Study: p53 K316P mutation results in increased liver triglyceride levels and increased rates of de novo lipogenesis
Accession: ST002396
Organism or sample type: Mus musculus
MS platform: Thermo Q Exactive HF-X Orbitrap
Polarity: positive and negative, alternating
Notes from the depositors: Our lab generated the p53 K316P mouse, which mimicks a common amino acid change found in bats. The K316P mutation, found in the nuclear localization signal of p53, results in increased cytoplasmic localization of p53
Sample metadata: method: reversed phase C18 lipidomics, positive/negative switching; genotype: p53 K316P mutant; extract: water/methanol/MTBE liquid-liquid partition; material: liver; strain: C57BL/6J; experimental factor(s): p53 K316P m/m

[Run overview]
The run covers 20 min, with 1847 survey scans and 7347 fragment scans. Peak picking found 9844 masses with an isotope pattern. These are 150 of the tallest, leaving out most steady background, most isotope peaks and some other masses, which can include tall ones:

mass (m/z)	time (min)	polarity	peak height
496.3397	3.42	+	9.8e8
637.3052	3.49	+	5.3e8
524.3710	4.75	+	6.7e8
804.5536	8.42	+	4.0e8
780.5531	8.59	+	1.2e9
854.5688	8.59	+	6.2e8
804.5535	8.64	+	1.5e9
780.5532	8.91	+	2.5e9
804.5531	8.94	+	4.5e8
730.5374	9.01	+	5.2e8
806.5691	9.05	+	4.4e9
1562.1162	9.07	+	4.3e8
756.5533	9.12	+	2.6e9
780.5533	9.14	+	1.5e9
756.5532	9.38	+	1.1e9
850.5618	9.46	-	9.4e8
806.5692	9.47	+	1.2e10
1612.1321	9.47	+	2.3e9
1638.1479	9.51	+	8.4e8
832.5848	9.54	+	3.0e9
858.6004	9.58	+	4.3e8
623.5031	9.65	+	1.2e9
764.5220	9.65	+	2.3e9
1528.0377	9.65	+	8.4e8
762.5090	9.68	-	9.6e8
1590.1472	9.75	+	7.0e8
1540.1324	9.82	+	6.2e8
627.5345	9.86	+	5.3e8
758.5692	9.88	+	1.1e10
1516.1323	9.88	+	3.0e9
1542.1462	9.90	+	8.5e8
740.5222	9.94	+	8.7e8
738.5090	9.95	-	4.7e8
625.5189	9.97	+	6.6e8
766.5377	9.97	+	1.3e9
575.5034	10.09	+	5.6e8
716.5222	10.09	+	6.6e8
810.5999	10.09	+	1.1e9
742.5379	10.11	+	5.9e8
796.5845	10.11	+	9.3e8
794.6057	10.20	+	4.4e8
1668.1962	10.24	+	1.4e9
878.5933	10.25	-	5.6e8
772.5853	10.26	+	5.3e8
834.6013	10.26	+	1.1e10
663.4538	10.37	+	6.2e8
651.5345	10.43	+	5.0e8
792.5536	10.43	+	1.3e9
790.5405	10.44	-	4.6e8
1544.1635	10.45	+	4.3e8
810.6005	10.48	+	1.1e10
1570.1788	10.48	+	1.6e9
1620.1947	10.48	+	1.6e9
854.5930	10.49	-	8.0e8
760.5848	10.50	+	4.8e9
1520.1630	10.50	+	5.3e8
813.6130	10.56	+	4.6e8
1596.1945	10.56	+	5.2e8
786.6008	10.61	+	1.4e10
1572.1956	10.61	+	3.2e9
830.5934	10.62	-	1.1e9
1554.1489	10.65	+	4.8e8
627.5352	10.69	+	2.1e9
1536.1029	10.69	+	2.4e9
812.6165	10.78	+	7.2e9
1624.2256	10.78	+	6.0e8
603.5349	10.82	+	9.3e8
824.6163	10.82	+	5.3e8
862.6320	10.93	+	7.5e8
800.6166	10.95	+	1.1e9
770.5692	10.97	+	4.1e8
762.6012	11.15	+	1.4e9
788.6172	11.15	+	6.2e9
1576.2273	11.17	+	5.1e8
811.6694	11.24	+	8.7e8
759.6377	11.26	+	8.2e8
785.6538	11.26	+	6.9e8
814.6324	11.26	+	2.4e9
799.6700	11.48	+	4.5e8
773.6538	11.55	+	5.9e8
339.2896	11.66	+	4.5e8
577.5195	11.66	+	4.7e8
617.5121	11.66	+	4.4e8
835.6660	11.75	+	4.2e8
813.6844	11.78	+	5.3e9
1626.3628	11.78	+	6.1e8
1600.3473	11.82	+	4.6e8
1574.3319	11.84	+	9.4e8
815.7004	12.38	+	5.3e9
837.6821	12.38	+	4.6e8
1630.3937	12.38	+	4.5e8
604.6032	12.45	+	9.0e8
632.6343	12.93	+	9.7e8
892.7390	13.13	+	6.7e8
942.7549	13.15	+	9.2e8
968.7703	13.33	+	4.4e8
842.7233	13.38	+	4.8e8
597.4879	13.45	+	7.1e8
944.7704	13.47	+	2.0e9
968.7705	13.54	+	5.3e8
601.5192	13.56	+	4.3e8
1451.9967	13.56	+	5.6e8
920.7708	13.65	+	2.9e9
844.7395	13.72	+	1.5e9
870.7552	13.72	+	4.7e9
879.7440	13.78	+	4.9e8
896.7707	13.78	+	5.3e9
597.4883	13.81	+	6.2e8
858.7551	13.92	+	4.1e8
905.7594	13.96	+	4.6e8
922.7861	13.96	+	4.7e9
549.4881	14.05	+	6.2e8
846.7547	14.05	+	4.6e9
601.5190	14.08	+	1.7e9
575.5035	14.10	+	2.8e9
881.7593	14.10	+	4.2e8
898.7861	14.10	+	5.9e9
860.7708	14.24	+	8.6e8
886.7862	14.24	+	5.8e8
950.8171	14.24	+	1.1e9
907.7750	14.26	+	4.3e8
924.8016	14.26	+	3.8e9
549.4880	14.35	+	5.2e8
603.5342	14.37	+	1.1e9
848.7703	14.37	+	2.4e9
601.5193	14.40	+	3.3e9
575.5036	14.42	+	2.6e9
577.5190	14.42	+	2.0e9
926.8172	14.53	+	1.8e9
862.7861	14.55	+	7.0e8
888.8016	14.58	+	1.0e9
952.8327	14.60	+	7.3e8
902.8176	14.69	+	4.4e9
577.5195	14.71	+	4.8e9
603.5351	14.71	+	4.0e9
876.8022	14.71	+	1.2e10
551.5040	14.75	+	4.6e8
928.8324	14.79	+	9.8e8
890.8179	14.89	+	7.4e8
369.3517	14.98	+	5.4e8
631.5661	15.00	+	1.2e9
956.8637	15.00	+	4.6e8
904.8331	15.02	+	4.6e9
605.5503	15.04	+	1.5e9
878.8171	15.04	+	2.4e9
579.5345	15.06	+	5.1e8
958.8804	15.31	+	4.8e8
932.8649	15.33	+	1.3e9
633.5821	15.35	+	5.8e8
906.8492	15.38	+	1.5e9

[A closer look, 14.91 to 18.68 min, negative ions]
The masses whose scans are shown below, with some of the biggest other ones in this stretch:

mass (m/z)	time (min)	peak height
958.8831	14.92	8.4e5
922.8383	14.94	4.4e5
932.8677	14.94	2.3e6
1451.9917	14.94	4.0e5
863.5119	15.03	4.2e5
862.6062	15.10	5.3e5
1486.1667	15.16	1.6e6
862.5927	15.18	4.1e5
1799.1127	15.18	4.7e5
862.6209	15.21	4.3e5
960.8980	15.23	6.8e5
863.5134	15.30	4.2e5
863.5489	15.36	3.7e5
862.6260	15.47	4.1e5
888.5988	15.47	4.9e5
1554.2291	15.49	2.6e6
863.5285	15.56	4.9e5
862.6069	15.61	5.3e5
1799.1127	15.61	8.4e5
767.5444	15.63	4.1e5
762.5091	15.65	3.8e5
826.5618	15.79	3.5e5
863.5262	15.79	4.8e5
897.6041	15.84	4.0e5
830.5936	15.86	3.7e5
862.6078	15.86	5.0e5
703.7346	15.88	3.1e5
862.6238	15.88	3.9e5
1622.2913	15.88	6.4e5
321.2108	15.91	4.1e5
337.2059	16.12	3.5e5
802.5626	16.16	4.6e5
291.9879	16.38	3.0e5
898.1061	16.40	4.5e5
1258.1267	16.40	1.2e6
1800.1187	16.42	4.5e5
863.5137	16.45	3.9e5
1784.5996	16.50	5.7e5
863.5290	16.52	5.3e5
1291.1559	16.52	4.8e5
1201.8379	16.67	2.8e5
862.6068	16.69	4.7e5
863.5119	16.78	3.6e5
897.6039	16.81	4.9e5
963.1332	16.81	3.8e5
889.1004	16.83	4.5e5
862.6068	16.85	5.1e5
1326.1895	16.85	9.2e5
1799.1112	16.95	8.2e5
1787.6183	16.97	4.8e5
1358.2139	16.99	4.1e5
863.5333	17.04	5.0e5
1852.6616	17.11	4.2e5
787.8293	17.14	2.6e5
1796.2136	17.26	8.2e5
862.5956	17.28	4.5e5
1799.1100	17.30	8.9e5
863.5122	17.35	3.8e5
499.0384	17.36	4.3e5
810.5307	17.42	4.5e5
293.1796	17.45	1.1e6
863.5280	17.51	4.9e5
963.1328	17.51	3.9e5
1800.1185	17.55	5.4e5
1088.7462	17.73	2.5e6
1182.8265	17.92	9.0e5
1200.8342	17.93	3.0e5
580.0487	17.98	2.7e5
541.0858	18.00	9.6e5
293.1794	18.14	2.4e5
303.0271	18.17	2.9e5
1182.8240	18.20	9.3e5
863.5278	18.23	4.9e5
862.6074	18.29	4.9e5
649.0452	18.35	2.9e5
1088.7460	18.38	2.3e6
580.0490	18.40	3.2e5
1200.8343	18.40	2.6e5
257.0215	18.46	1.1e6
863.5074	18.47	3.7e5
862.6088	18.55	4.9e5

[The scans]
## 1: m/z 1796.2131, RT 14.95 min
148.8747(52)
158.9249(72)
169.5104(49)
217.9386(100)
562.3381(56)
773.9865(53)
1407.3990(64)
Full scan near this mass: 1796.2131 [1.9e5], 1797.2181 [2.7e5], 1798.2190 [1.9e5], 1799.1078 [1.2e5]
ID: Tentatively lipid A, CCCCCCCCCCCCCC(=O)OC(CCCCCCCCCCC)CC(=O)OC1C(NC(=O)CC(CCCCCCCCCCC)OC(=O)CCCCCCCCCCC)C(OCC2OC(OP(=O)(O)O)C(NC(=O)CC(O)CCCCCCCCCCC)C(OC(=O)CC(O)CCCCCCCCCCC)C2O)OC(CO)C1OP(=O)(O)O or a related isomer (C94H178N2O25P2, [M-H]-). Some main peaks are unassigned, so the spectrum may be mixed.

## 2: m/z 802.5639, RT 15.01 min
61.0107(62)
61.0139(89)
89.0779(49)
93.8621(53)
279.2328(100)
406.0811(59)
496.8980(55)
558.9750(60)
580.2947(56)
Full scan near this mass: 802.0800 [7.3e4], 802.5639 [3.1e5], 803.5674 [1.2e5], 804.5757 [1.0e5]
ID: Tentative composition C43H81NO10P-. This scan alone may not settle the call. Some main peaks are unassigned, so the spectrum may be mixed.

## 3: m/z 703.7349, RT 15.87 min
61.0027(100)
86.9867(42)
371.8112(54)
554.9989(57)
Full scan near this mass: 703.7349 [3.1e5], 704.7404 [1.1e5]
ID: Tentative composition C48H95O2-. Some main peaks are unassigned, so the spectrum may be mixed.

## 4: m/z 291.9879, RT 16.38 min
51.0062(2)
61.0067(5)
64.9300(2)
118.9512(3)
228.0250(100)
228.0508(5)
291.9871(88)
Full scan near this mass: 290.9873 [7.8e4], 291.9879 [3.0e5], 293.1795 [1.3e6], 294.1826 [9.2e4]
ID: Tentative composition C8H4F6NO2S-. This scan alone may not settle the call.

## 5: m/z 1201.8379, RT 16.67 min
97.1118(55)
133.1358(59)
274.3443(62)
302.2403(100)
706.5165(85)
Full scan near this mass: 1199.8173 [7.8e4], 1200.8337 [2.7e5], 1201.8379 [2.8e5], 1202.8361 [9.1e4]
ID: Tentative composition C62H110N11O12-. The selected precursor is its M+1 isotope peak.

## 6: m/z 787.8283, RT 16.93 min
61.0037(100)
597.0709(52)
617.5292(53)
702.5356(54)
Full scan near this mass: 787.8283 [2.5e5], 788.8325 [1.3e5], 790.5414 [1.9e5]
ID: Tentative composition C54H107O2-. Some main peaks are unassigned, so the spectrum may be mixed.

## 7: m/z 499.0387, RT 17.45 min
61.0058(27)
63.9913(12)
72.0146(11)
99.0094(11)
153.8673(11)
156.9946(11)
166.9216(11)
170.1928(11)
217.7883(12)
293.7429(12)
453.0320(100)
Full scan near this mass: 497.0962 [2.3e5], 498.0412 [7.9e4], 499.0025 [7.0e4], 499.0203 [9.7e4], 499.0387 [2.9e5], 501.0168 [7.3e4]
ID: Small ions: 170.1928 C11H24N-, 99.0094 C4H3O3-.

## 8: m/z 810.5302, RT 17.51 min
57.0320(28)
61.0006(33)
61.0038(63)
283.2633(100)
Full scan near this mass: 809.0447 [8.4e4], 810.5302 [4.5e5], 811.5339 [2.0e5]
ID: Tentative composition C44H77NO10P-. Some main peaks are unassigned, so the spectrum may be mixed.

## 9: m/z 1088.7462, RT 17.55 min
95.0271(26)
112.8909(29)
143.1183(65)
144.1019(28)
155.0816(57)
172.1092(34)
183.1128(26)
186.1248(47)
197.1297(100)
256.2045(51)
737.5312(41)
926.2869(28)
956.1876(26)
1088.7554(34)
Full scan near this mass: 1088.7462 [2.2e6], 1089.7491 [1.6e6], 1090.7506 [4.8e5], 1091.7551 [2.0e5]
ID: Tentative composition C55H98N11O11-. This scan alone may not settle the call. Confidence 0.69.
Possible structures for C55H99N11O11 [M-H]- (probability): CCC1NC(=O)CN(C)C(=O)C(C(C)C)N(C)C(=O)C(CC(C)C)N(C)C(=O)C(CC(C)C)N(C)C(=O)C(C)NC(=O)C(C)NC(=O)C(CC(C)C)N(C)C(=O)C(C(C)C)NC(=O)C(CC(C)C)N(C)C(=O)CN(C)C1=O: 18% | not listed: 82%
Peaks: 155.0816 C5H9N5O-• | 172.1092 C7H14N3O2- | 186.1248 C8H16N3O2- | 197.1297 C10H17N2O2- | 256.2045 C13H26N3O2- | 1088.7554 C55H98N11O11- (precursor)

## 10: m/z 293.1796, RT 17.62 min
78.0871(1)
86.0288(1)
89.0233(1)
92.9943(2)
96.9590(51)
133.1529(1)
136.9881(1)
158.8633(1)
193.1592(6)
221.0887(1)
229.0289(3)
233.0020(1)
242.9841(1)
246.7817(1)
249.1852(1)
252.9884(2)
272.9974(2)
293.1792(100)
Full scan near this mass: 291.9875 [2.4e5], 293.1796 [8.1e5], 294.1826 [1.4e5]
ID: C14H29O4S-; most likely C14H30O4S as [M-H]-. No structure assigned.

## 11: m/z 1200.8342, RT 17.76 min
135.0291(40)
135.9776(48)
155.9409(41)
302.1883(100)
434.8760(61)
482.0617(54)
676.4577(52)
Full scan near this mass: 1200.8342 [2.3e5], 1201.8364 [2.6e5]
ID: C62H110N11O12-; most likely C62H111N11O12 as [M-H]-. No structure assigned. Confidence 0.71. Class: Peptidomimetics.
Peaks: 302.1883 C17H24N3O2-

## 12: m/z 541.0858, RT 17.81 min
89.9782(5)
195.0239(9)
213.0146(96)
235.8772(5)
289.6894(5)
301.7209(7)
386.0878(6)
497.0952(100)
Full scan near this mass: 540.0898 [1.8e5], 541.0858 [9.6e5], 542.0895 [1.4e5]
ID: Tentative formulas, best first: C30H16F3N2O3S-, score 0.21.

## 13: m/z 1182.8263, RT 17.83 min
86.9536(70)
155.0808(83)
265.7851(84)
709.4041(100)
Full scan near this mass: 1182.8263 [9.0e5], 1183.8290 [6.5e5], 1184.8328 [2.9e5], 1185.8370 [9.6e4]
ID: Tentative composition C62H108N11O11-. Another ion of the same compound would help confirm this. Confidence 0.67.

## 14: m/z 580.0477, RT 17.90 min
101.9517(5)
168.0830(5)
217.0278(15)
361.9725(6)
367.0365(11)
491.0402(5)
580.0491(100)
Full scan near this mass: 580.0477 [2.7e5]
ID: Likely inorganic or metal-containing ion. This scan alone may not settle the call. Confidence 0.78.

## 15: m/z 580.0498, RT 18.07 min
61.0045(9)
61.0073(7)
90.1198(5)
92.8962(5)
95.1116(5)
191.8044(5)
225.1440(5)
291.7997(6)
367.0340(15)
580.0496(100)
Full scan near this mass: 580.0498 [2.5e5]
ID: Likely inorganic or metal-containing ion. This scan alone may not settle the call. Confidence 0.78.

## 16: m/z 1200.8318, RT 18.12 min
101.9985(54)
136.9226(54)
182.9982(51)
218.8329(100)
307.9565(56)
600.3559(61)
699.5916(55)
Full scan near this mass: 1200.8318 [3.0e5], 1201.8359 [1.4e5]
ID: Tentative composition C62H110N11O12-. Some main peaks are unassigned, so the spectrum may be mixed.

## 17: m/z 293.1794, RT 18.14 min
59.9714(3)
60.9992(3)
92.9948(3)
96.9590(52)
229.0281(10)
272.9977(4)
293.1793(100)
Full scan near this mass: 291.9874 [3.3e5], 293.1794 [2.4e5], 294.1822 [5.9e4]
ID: C14H29O4S-; most likely C14H30O4S as [M-H]-. No structure assigned.

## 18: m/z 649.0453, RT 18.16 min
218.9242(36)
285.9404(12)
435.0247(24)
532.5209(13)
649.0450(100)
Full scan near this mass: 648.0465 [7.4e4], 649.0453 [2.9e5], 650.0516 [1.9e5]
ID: Likely inorganic or metal-containing ion. Confidence 0.65.

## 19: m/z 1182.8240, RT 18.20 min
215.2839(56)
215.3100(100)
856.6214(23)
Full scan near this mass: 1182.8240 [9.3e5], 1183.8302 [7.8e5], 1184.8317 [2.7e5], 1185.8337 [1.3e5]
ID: Tentative composition C62H108N11O11-. Another ion of the same compound would help confirm this. Some main peaks are unassigned, so the spectrum may be mixed.

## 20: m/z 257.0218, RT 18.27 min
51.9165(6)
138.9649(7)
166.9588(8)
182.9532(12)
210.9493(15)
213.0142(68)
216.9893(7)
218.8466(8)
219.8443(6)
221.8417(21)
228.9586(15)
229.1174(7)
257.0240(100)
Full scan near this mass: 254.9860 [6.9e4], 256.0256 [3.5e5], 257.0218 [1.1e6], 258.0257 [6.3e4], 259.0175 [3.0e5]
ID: Reads as nickel adduct ion (NiC6H16N2O3Cl-). Confidence 0.73.

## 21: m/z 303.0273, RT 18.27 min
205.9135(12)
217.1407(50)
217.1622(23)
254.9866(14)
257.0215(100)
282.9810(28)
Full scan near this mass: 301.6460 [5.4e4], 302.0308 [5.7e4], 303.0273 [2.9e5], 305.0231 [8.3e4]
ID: Likely inorganic or metal-containing ion. This scan alone may not settle the call. Confidence 0.78.

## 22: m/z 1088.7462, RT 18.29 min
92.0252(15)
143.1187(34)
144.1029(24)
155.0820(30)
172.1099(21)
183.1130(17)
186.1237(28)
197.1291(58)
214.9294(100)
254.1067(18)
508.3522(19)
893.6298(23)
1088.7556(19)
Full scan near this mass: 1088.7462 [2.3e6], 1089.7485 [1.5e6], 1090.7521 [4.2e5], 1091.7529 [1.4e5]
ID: Small ions: 172.1099 C7H14N3O2-, 92.0252 C4H2N3-.

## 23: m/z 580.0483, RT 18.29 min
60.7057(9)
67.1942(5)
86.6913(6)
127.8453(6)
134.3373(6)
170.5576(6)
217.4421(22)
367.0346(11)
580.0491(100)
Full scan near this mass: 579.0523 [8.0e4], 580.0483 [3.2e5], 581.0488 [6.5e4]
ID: Likely inorganic or metal-containing ion. This scan alone may not settle the call. Confidence 0.78.

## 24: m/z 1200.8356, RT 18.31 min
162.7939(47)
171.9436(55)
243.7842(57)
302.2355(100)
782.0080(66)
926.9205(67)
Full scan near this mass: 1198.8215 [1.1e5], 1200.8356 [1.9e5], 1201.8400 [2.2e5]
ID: Tentatively CC=CCC(C)C(O)C1C(=O)NC(CC)C(=O)N(C)CC(=O)N(C)C(C(C)CC)C(=O)NC(C(C)C)C(=O)N(C)C(CC(C)C)C(=O)NC(C)C(=O)NC(C)C(=O)N(C)C(CC(C)C)C(=O)N(C)C(CC(C)C)C(=O)N(C)C(C(C)C)C(=O)N1C or a related isomer (C62H111N11O12, [M-H]-). Some main peaks are unassigned, so the spectrum may be mixed.

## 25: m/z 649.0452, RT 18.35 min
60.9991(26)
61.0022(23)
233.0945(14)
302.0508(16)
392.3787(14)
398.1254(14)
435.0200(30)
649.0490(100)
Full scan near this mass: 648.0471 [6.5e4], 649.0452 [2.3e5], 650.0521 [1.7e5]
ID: Likely inorganic or metal-containing ion. This scan alone may not settle the call. Confidence 0.78.

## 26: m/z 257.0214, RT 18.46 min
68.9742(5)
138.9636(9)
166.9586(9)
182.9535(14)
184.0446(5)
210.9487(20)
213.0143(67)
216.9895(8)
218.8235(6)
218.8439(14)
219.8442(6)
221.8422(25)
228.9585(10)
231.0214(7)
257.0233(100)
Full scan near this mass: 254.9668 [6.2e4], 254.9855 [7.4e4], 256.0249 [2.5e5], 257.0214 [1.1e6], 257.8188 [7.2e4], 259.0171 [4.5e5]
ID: Reads as nickel adduct ion (NiC6H16N2O3Cl-). Confidence 0.73.

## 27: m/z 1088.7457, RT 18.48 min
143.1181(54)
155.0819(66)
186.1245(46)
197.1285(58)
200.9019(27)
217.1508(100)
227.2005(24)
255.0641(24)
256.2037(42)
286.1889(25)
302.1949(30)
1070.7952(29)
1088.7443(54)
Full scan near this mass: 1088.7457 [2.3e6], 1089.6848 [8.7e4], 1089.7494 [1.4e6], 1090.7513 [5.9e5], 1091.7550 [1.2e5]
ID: Tentative composition C55H98N11O11-. This scan alone may not settle the call. Confidence 0.70.
Possible structures for C55H99N11O11 [M-H]- (probability): CCC1NC(=O)CN(C)C(=O)C(C(C)C)N(C)C(=O)C(CC(C)C)N(C)C(=O)C(CC(C)C)N(C)C(=O)C(C)NC(=O)C(C)NC(=O)C(CC(C)C)N(C)C(=O)C(C(C)C)NC(=O)C(CC(C)C)N(C)C(=O)CN(C)C1=O: 10% | not listed: 90%
Peaks: 155.0819 C5H9N5O-• | 227.2005 C10H23N6- | 256.2037 C13H26N3O2- | 286.1889 C12H24N5O3- | 302.1949 C11H24N7O3- | 1088.7443 C55H98N11O11- (precursor)

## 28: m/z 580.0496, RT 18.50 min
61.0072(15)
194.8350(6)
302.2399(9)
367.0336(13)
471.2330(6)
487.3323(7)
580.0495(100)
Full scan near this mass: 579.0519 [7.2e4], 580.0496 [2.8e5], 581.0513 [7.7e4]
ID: Likely inorganic or metal-containing ion. This scan alone may not settle the call. Confidence 0.78.

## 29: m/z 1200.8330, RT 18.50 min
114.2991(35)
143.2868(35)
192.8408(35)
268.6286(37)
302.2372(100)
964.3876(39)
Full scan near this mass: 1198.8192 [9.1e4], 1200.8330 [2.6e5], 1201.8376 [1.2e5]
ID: Tentatively CC=CCC(C)C(O)C1C(=O)NC(CC)C(=O)N(C)CC(=O)N(C)C(C(C)CC)C(=O)NC(C(C)C)C(=O)N(C)C(CC(C)C)C(=O)NC(C)C(=O)NC(C)C(=O)N(C)C(CC(C)C)C(=O)N(C)C(CC(C)C)C(=O)N(C)C(C(C)C)C(=O)N1C or a related isomer (C62H111N11O12, [M-H]-). Some main peaks are unassigned, so the spectrum may be mixed.

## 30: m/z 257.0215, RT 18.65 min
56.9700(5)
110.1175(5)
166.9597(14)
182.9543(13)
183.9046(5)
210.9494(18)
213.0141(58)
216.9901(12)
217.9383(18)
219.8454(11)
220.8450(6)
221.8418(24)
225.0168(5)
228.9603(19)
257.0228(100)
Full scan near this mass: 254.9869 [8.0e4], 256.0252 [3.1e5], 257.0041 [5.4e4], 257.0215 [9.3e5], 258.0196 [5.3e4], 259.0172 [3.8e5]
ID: Reads as nickel adduct ion (NiC6H16N2O3Cl-). Confidence 0.73.

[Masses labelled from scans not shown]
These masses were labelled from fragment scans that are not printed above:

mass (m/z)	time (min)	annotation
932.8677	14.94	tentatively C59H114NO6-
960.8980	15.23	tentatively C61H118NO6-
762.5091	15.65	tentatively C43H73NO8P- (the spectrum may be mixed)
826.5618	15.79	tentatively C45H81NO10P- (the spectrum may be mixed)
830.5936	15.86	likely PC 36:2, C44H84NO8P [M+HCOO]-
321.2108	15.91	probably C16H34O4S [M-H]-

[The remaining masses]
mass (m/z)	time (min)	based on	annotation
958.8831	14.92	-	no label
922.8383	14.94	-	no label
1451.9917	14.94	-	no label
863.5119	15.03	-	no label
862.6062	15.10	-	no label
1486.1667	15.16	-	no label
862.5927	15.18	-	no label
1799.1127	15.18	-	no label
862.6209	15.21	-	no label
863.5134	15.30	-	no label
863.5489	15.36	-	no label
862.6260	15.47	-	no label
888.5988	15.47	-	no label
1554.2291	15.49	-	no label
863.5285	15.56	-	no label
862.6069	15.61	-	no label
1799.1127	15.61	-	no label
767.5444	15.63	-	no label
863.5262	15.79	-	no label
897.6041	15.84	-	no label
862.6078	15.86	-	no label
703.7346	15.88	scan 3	tentatively C48H95O2- (the spectrum may be mixed)
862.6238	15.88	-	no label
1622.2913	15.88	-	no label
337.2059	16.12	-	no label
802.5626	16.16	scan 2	tentatively C43H81NO10P- (the spectrum may be mixed)
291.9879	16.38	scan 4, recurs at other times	tentatively C8H4F6NO2S- (perhaps background, or a peak's tail)
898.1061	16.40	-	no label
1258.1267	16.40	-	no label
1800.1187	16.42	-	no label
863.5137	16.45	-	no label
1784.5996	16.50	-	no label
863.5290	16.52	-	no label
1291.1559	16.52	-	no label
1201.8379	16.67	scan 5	perhaps an isotope peak of C62H110N11O12-
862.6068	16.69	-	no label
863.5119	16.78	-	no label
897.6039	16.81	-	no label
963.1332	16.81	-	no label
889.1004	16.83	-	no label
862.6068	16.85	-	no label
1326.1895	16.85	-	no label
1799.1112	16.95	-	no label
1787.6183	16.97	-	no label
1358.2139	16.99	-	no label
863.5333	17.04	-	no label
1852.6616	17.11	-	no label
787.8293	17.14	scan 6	tentatively C54H107O2- (the spectrum may be mixed)
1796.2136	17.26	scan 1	tentatively lipid A or an isomer, C94H178N2O25P2 [M-H]- (the spectrum may be mixed)
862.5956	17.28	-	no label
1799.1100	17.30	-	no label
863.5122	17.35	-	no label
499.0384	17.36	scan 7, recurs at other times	no label (perhaps background, or a peak's tail)
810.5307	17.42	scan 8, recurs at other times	tentatively C44H77NO10P- (the spectrum may be mixed) (perhaps background, or a peak's tail)
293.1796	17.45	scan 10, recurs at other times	probably C14H30O4S [M-H]- (perhaps background, or a peak's tail)
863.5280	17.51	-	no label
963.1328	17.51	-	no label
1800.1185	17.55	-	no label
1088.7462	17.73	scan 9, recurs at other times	tentatively C55H98N11O11- (perhaps background, or a peak's tail)
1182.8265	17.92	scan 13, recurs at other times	tentatively C62H108N11O11- (perhaps background, or a peak's tail)
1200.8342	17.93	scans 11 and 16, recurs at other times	probably C62H111N11O12 [M-H]- (perhaps background, or a peak's tail)
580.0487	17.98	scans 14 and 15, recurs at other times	probably an inorganic or metal-containing ion (perhaps background, or a peak's tail)
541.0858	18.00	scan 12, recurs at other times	no label (perhaps background, or a peak's tail)
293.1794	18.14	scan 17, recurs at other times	probably C14H30O4S [M-H]- (perhaps background, or a peak's tail)
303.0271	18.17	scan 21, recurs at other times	probably an inorganic or metal-containing ion (perhaps background, or a peak's tail)
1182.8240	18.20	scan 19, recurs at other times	tentatively C62H108N11O11- (the spectrum may be mixed) (perhaps background, or a peak's tail)
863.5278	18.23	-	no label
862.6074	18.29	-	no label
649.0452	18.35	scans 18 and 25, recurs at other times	probably an inorganic or metal-containing ion (perhaps background, or a peak's tail)
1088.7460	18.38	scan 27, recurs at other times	tentatively C55H98N11O11- (perhaps background, or a peak's tail)
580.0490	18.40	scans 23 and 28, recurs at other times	probably an inorganic or metal-containing ion (perhaps background, or a peak's tail)
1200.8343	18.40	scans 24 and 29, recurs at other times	tentatively CC=CCC(C)C(O)C1C(=O)NC(CC)C(=O)N(C)CC(=O)N(C)C(C(C)CC)C(=O)NC(C(C)C)C(=O)N(C)C(CC(C)C)C(=O)NC(C)C(=O)NC(C)C(=O)N(C)C(CC(C)C)C(=O)N(C)C(CC(C)C)C(=O)N(C)C(C(C)C)C(=O)N1C or an isomer, C62H111N11O12 [M-H]- (the spectrum may be mixed) (perhaps background, or a peak's tail)
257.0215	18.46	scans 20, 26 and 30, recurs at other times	probably a nickel adduct ion (perhaps background, or a peak's tail)
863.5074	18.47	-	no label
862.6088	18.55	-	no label